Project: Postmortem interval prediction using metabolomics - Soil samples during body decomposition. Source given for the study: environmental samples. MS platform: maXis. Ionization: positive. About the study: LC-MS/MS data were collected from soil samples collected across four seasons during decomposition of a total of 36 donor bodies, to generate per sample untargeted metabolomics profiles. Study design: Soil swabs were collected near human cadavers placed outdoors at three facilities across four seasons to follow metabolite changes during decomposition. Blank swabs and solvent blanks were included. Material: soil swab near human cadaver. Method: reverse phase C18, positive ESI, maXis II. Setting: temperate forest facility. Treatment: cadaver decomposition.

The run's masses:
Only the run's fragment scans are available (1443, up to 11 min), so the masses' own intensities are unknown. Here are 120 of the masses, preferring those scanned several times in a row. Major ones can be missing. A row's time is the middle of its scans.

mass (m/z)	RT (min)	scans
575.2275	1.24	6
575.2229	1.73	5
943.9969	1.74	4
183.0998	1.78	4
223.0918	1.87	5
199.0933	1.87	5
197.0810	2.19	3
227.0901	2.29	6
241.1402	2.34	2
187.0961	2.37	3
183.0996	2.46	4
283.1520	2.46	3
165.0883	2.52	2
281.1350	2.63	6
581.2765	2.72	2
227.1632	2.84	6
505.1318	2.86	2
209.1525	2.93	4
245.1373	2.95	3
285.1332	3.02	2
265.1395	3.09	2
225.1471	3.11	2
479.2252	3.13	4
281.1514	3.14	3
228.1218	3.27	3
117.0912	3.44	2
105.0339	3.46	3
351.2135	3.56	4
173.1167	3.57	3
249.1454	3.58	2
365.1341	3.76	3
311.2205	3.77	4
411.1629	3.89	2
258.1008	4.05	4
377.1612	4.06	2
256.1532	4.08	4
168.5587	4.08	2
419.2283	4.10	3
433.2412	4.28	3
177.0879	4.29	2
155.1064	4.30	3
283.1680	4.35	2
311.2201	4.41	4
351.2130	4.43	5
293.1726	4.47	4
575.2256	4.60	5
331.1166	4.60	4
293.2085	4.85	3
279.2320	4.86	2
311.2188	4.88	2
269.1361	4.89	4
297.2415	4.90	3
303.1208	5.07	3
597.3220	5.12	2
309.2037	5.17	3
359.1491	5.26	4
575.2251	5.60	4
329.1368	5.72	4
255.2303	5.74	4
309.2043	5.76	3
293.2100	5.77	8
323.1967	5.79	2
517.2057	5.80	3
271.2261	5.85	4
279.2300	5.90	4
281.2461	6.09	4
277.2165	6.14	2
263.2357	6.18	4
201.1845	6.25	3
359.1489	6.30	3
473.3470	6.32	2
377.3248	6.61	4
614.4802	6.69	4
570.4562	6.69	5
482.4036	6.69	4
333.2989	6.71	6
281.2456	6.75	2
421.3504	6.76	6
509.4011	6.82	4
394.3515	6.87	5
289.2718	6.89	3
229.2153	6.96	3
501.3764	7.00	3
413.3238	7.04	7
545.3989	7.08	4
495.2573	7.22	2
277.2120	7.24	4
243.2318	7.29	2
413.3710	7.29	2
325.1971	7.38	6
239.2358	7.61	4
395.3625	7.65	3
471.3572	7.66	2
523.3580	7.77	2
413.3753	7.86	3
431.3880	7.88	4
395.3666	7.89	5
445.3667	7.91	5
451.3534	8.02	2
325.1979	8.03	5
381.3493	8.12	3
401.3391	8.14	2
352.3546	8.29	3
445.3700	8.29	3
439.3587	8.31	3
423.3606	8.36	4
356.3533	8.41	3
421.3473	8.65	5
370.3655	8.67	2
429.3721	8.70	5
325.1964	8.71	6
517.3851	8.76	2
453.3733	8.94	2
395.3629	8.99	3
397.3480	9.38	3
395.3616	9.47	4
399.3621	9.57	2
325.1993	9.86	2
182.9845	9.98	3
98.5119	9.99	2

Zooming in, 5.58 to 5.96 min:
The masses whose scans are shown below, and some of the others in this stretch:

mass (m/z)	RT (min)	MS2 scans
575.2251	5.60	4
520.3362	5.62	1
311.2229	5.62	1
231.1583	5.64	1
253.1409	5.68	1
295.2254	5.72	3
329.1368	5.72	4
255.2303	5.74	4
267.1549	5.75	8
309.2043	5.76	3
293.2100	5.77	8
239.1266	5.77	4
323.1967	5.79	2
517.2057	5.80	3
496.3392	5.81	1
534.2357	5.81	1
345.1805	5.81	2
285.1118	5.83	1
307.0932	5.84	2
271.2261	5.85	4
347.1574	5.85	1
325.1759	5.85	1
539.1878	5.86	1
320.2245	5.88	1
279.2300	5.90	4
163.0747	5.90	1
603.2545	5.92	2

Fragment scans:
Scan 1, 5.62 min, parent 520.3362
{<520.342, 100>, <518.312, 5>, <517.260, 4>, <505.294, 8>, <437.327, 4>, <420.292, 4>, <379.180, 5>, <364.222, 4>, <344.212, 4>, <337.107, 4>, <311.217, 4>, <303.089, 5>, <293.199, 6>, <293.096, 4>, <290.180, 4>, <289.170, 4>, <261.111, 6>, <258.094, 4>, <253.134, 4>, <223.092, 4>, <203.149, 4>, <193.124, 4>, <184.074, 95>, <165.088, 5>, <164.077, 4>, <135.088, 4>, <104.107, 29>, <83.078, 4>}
LPC 18:2, C26H50NO7P, [M+H]+; lysophosphatidylcholine by its class-specific fragments.
Annotated peaks: m/z 104.107 C5H14NO+; m/z 193.124 C12H17O2+; m/z 364.222 C17H35NO5P+ (C9H16O2 lost); m/z 520.342 C26H51NO7P+ precursor

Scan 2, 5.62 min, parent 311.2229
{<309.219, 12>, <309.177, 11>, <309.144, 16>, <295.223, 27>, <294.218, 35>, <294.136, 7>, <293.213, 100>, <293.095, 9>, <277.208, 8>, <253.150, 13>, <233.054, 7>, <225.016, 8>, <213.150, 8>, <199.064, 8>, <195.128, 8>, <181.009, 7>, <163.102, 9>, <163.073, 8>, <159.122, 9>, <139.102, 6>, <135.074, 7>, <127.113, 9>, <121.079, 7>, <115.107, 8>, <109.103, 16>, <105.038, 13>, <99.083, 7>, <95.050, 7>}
Likely formula C18H30O4 ([M+H]+, ion C18H31O4+). This scan alone may not settle the call.
Annotated peaks: m/z 95.050 C6H7O+; m/z 109.103 C8H13+; m/z 127.113 C8H15O+ (C10H16O3 lost); m/z 213.150 C12H21O3+ (C6H10O lost); m/z 293.213 C18H29O3+ (H2O lost)

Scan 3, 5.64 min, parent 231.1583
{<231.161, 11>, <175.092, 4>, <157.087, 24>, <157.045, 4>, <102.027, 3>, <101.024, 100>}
Likely Dibutyl succinate, CCCCOC(=O)CCC(=O)OCCCC (C12H22O4, [M+H]+).
Possible structures for C12H22O4 [M+H]+ (probability): Dibutyl succinate, CCCCOC(=O)CCC(=O)OCCCC (0.82); something else (0.18)
Annotated peaks: m/z 101.024 C4H5O3+ (C8H18O lost); m/z 157.087 C8H13O3+ (*C(=O)CCC(=O)OCCCC); m/z 231.161 C12H23O4+ precursor

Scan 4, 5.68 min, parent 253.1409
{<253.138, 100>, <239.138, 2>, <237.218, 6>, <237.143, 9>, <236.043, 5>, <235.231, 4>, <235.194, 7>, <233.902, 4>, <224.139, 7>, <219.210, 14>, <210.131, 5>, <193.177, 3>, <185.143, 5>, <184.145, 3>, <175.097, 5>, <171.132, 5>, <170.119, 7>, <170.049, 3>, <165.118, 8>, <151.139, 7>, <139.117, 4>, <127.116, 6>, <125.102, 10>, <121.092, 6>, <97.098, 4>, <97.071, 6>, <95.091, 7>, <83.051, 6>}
Appears at about the same time as scan 3, and the two masses fit one molecule, C12H22O4, as [M+H]+ there and [M+Na]+ here. That would make the ion C12H22NaO4+.

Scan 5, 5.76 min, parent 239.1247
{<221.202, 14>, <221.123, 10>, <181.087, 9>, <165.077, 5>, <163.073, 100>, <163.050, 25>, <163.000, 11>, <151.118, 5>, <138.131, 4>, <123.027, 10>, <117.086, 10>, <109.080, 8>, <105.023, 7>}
Tentative composition C13H19O4+. This scan alone may not settle the call. Some main peaks are unassigned, so the spectrum may be mixed.

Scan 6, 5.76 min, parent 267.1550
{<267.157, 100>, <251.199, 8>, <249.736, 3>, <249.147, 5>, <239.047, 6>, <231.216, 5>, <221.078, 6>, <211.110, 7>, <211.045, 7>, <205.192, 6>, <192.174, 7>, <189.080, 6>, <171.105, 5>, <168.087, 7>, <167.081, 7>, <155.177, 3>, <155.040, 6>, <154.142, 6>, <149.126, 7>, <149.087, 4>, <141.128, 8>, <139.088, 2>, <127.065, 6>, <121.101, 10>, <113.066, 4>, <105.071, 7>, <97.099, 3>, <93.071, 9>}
Mass differences fit H2O to 249.147. Low-mass fragments fit 139.088 C7H11N2O+, 97.099 C7H13+, 93.071 C7H9+. Candidate ion formulas, none certain: C10H23N2O6+ 0.11.

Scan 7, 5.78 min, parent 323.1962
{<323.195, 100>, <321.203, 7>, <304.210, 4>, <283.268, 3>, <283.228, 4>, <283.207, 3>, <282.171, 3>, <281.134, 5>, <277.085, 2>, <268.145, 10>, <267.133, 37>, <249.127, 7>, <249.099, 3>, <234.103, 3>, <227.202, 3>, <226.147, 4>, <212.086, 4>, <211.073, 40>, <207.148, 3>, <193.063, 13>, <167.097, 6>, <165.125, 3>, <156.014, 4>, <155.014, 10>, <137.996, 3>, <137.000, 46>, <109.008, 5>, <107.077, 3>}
Tentative composition C15H32O5P+.
Possible structures for C15H31O5P [M+H]+ (probability): butyl 3-dibutoxyphosphorylpropanoate, CCCCOC(=O)CCP(=O)(OCCCC)OCCCC (0.42); butyl 2-dibutoxyphosphorylpropanoate, CCCCOC(=O)C(C)P(=O)(OCCCC)OCCCC (0.07); something else (0.51)
Annotated peaks: m/z 137.000 C3H6O4P+ (C12H26O lost); m/z 193.063 C7H14O4P+ (C8H18O lost); m/z 211.073 C7H16O5P+ (C8H16 lost); m/z 227.202 C14H27O2+ (CH5O3P lost); m/z 249.127 C11H22O4P+ (C4H10O lost); m/z 267.133 C11H24O5P+ (C4H8 lost); m/z 323.195 C15H32O5P+ precursor

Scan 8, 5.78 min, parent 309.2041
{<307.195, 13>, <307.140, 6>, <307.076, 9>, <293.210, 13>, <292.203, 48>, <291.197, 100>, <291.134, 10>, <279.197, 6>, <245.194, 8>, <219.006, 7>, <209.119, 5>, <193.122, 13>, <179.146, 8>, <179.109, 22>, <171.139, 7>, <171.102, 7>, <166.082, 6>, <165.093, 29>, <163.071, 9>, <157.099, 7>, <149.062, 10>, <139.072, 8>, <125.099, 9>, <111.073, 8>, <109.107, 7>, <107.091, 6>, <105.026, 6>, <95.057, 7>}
Tentatively the lipid FA 18:4;O2 (C18H28O4, [M+H]+). This scan alone may not settle the call.
Annotated peaks: m/z 165.093 C10H13O2+ (C8H16O2 lost); m/z 171.102 C9H15O3+ (C9H14O lost); m/z 171.139 C10H19O2+ (C8H10O2 lost); m/z 193.122 C12H17O2+ (C6H12O2 lost); m/z 209.119 C12H17O3+ (C6H12O lost); m/z 279.197 C17H27O3+ (CH2O lost); m/z 291.197 C18H27O3+ (H2O lost)

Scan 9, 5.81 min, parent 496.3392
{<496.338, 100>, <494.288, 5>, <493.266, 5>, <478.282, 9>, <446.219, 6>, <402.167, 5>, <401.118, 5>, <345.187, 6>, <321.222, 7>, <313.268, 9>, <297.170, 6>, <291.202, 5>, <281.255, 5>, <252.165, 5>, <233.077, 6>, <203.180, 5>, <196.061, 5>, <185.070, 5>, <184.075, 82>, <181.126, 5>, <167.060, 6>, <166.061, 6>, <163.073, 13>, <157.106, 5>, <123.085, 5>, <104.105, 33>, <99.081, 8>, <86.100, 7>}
Ion formula C24H51NO7P+; adduct and structure open.
Annotated peaks: m/z 99.081 C6H11O+; m/z 104.105 C5H14NO+; m/z 166.061 C5H13NO3P+; m/z 196.061 C9H10NO4+; m/z 203.180 C15H23+; m/z 233.077 C6H18O7P+; m/z 321.222 C16H34O4P+ (C8H17NO3 lost); m/z 496.338 C24H51NO7P+ precursor

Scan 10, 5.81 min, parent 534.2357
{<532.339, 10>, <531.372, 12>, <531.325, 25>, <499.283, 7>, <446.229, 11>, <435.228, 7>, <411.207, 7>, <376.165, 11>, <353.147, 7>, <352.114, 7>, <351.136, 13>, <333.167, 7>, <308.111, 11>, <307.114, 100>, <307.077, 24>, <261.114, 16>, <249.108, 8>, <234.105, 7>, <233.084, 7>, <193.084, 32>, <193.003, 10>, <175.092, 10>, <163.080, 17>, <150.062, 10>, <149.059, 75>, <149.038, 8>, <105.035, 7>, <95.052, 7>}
Likely formula C27H32O10 ([M+NH4]+, ion C27H36NO10+). This scan alone may not settle the call.
Possible structures for C27H32O10 [M+NH4]+ (probability): O=C(CCCC(=O)OCCOCCOC(=O)c1ccccc1)OCCOCCOC(=O)c1ccccc1 (in silico) (0.16); something else (0.84)
Annotated peaks: m/z 105.035 C7H5O+; m/z 149.059 C9H9O2+; m/z 193.084 C11H13O3+; m/z 261.114 C15H17O4+; m/z 307.114 C16H19O6+; m/z 308.111 C15H18NO6+; m/z 333.167 C19H25O5+

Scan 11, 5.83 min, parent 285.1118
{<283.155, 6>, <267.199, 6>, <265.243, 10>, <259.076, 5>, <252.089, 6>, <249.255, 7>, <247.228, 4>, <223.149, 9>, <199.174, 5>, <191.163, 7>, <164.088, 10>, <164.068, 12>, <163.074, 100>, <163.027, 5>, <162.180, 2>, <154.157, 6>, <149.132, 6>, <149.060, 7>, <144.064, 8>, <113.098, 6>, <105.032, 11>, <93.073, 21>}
Likely formula C17H16O4 ([M+H]+, ion C17H17O4+). Class: Benzene and substituted derivatives.
Possible structures for C17H16O4 [M+H]+ (probability): CC(COC(=O)c1ccccc1)OC(=O)c1ccccc1 (0.46); 3-benzoyloxypropyl benzoate, O=C(OCCCOC(=O)c1ccccc1)c1ccccc1 (0.06); something else (0.48)
Annotated peaks: m/z 105.032 C7H5O+ (C10H12O3 lost); m/z 149.060 C9H9O2+ (C8H8O2 lost); m/z 163.074 C10H11O2+ (C7H6O2 lost)

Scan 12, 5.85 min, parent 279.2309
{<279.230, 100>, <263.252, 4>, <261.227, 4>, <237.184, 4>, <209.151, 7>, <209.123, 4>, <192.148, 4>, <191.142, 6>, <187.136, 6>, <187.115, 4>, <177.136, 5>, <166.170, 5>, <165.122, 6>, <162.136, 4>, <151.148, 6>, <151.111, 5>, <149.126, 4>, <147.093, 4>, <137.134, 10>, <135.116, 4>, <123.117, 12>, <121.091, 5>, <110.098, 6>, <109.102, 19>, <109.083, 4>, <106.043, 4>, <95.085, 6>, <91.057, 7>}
Ion formula C18H31O2+; adduct and structure open.

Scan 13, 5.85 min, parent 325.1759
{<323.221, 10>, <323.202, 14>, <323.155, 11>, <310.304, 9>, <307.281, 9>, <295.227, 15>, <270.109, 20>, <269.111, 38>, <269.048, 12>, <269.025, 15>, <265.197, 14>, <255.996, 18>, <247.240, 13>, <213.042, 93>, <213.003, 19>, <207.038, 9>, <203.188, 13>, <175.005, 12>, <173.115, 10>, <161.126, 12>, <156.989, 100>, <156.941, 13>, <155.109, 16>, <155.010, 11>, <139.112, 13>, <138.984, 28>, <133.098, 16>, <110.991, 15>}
Candidate ion formulas, none certain: C16H25N2O5+ 0.29.

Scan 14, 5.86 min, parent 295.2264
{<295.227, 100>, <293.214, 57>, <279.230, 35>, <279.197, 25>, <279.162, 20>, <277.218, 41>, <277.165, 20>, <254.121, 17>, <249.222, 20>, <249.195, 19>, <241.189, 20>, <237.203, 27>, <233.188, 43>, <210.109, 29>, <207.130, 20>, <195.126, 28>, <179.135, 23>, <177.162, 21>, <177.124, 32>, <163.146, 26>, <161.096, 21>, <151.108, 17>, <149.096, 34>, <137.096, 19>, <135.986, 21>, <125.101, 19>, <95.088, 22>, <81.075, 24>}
Ion formula C18H31O3+; adduct and structure open. Some main peaks are unassigned, so the spectrum may be mixed.

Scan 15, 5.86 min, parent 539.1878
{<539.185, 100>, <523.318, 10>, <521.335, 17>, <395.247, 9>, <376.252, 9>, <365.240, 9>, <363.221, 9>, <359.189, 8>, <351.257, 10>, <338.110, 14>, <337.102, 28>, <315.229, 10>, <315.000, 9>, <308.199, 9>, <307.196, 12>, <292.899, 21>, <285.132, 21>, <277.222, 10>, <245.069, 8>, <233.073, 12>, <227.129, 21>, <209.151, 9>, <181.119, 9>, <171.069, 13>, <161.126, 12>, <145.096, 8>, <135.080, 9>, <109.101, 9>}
Comes out with scan 10, and the two masses fit one molecule, C27H32O10, as [M+NH4]+ there and [M+Na]+ here. So this ion is probably C27H32NaO10+.

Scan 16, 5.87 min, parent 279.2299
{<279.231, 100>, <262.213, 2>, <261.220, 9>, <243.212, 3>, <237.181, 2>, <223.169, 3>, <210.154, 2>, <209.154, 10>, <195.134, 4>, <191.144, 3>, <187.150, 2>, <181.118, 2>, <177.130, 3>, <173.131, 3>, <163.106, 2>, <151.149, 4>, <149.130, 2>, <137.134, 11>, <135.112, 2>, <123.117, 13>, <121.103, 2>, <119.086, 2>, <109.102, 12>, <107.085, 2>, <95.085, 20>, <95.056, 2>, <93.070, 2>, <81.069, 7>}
Ion formula C18H31O2+; adduct and structure open.
Annotated peaks: m/z 81.069 C6H9+ (C12H22O2 lost); m/z 93.070 C7H9+ (C11H22O2 lost); m/z 95.085 C7H11+ (C11H20O2 lost); m/z 107.085 C8H11+ (C10H20O2 lost); m/z 109.102 C8H13+ (C10H18O2 lost); m/z 119.086 C9H11+ (C9H20O2 lost); m/z 123.117 C9H15+ (C9H16O2 lost); m/z 137.134 C10H17+ (C8H14O2 lost); m/z 151.149 C11H19+ (C7H12O2 lost); m/z 191.144 C13H19O+ (C5H12O lost); m/z 209.154 C13H21O2+ (C5H10 lost); m/z 223.169 C14H23O2+ (C4H8 lost); m/z 243.212 C18H27+ (2 H2O lost); m/z 261.220 C18H29O+ (H2O lost); m/z 279.231 C18H31O2+ precursor

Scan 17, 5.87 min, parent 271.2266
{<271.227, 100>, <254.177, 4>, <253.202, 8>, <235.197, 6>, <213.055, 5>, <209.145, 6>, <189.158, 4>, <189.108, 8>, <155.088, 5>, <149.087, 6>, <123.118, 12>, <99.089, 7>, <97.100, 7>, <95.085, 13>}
Tentative composition C16H31O3+. This scan alone may not settle the call.

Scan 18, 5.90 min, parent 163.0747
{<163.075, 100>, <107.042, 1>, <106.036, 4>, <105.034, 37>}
Ion formula C10H11O2+; adduct and structure open. Possibly formed in the source.
Annotated peaks: m/z 105.034 C7H5O+ (C3H6O lost); m/z 163.075 C10H11O2+ precursor

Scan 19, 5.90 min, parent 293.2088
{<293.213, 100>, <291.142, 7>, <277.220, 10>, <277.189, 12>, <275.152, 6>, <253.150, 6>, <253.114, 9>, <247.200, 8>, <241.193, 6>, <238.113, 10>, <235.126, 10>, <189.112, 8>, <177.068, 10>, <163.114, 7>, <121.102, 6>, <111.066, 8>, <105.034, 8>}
Tentative composition C18H29O3+. This scan alone may not settle the call.

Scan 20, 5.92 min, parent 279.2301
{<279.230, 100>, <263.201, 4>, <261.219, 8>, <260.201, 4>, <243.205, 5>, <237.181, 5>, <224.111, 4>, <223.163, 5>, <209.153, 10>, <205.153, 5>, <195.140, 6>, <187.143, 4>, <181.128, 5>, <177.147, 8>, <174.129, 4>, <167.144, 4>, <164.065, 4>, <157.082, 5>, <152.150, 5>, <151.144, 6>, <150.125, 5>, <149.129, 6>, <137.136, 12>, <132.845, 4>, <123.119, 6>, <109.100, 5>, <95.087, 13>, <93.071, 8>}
Tentative composition C18H31O2+.

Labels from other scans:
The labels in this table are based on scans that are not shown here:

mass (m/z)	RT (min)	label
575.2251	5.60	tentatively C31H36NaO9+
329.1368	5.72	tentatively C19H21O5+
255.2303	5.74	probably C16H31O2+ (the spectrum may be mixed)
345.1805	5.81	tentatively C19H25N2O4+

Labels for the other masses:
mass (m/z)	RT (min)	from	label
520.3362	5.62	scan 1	LPC 18:2, C26H50NO7P [M+H]+
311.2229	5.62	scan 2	probably C18H30O4 [M+H]+
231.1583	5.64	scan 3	likely Dibutyl succinate, C12H22O4 [M+H]+, usually a lab contaminant
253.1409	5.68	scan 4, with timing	probably [M+Na]+ of the molecule that gives 231.1583 (likely Dibutyl succinate), usually a lab contaminant
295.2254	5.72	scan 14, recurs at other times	probably C18H31O3+ (the spectrum may be mixed) (perhaps background, or a peak's tail)
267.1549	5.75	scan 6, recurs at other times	no label (perhaps background, or a peak's tail)
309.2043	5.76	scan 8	tentatively FA 18:4;O2, C18H28O4 [M+H]+
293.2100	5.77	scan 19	tentatively C18H29O3+
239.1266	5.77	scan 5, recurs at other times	tentatively C13H19O4+ (the spectrum may be mixed) (perhaps background, or a peak's tail)
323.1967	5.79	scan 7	tentatively C15H32O5P+
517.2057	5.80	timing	probably [M+H]+ of the molecule that gives 534.2357 (C27H32O10)
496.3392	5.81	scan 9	C24H51NO7P+
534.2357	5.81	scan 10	probably C27H32O10 [M+NH4]+
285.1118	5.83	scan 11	probably C17H16O4 [M+H]+
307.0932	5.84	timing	probably [M+Na]+ of the molecule that gives 285.1118 (C17H16O4)
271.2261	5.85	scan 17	tentatively C16H31O3+
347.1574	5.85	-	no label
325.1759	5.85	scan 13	no label
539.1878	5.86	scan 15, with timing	probably [M+Na]+ of the molecule that gives 534.2357 (C27H32O10)
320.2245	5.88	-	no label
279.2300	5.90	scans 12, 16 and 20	probably C18H31O2+
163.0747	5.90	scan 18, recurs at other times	C10H11O2+ (perhaps background, or a peak's tail)
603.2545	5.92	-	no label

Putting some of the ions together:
- At 5.64 min, 2 masses probably come from one molecule, likely Dibutyl succinate (C12H22O4), usually a lab contaminant: 231.1583 [M+H]+ and 253.1409 [M+Na]+.
- At 5.81 min, 3 masses probably come from one molecule, C27H32O10: 534.2357 [M+NH4]+, 517.2057 [M+H]+ and 539.1878 [M+Na]+.
- At 5.83 min, 2 masses probably come from one molecule, C17H16O4: 285.1118 [M+H]+ and 307.0932 [M+Na]+.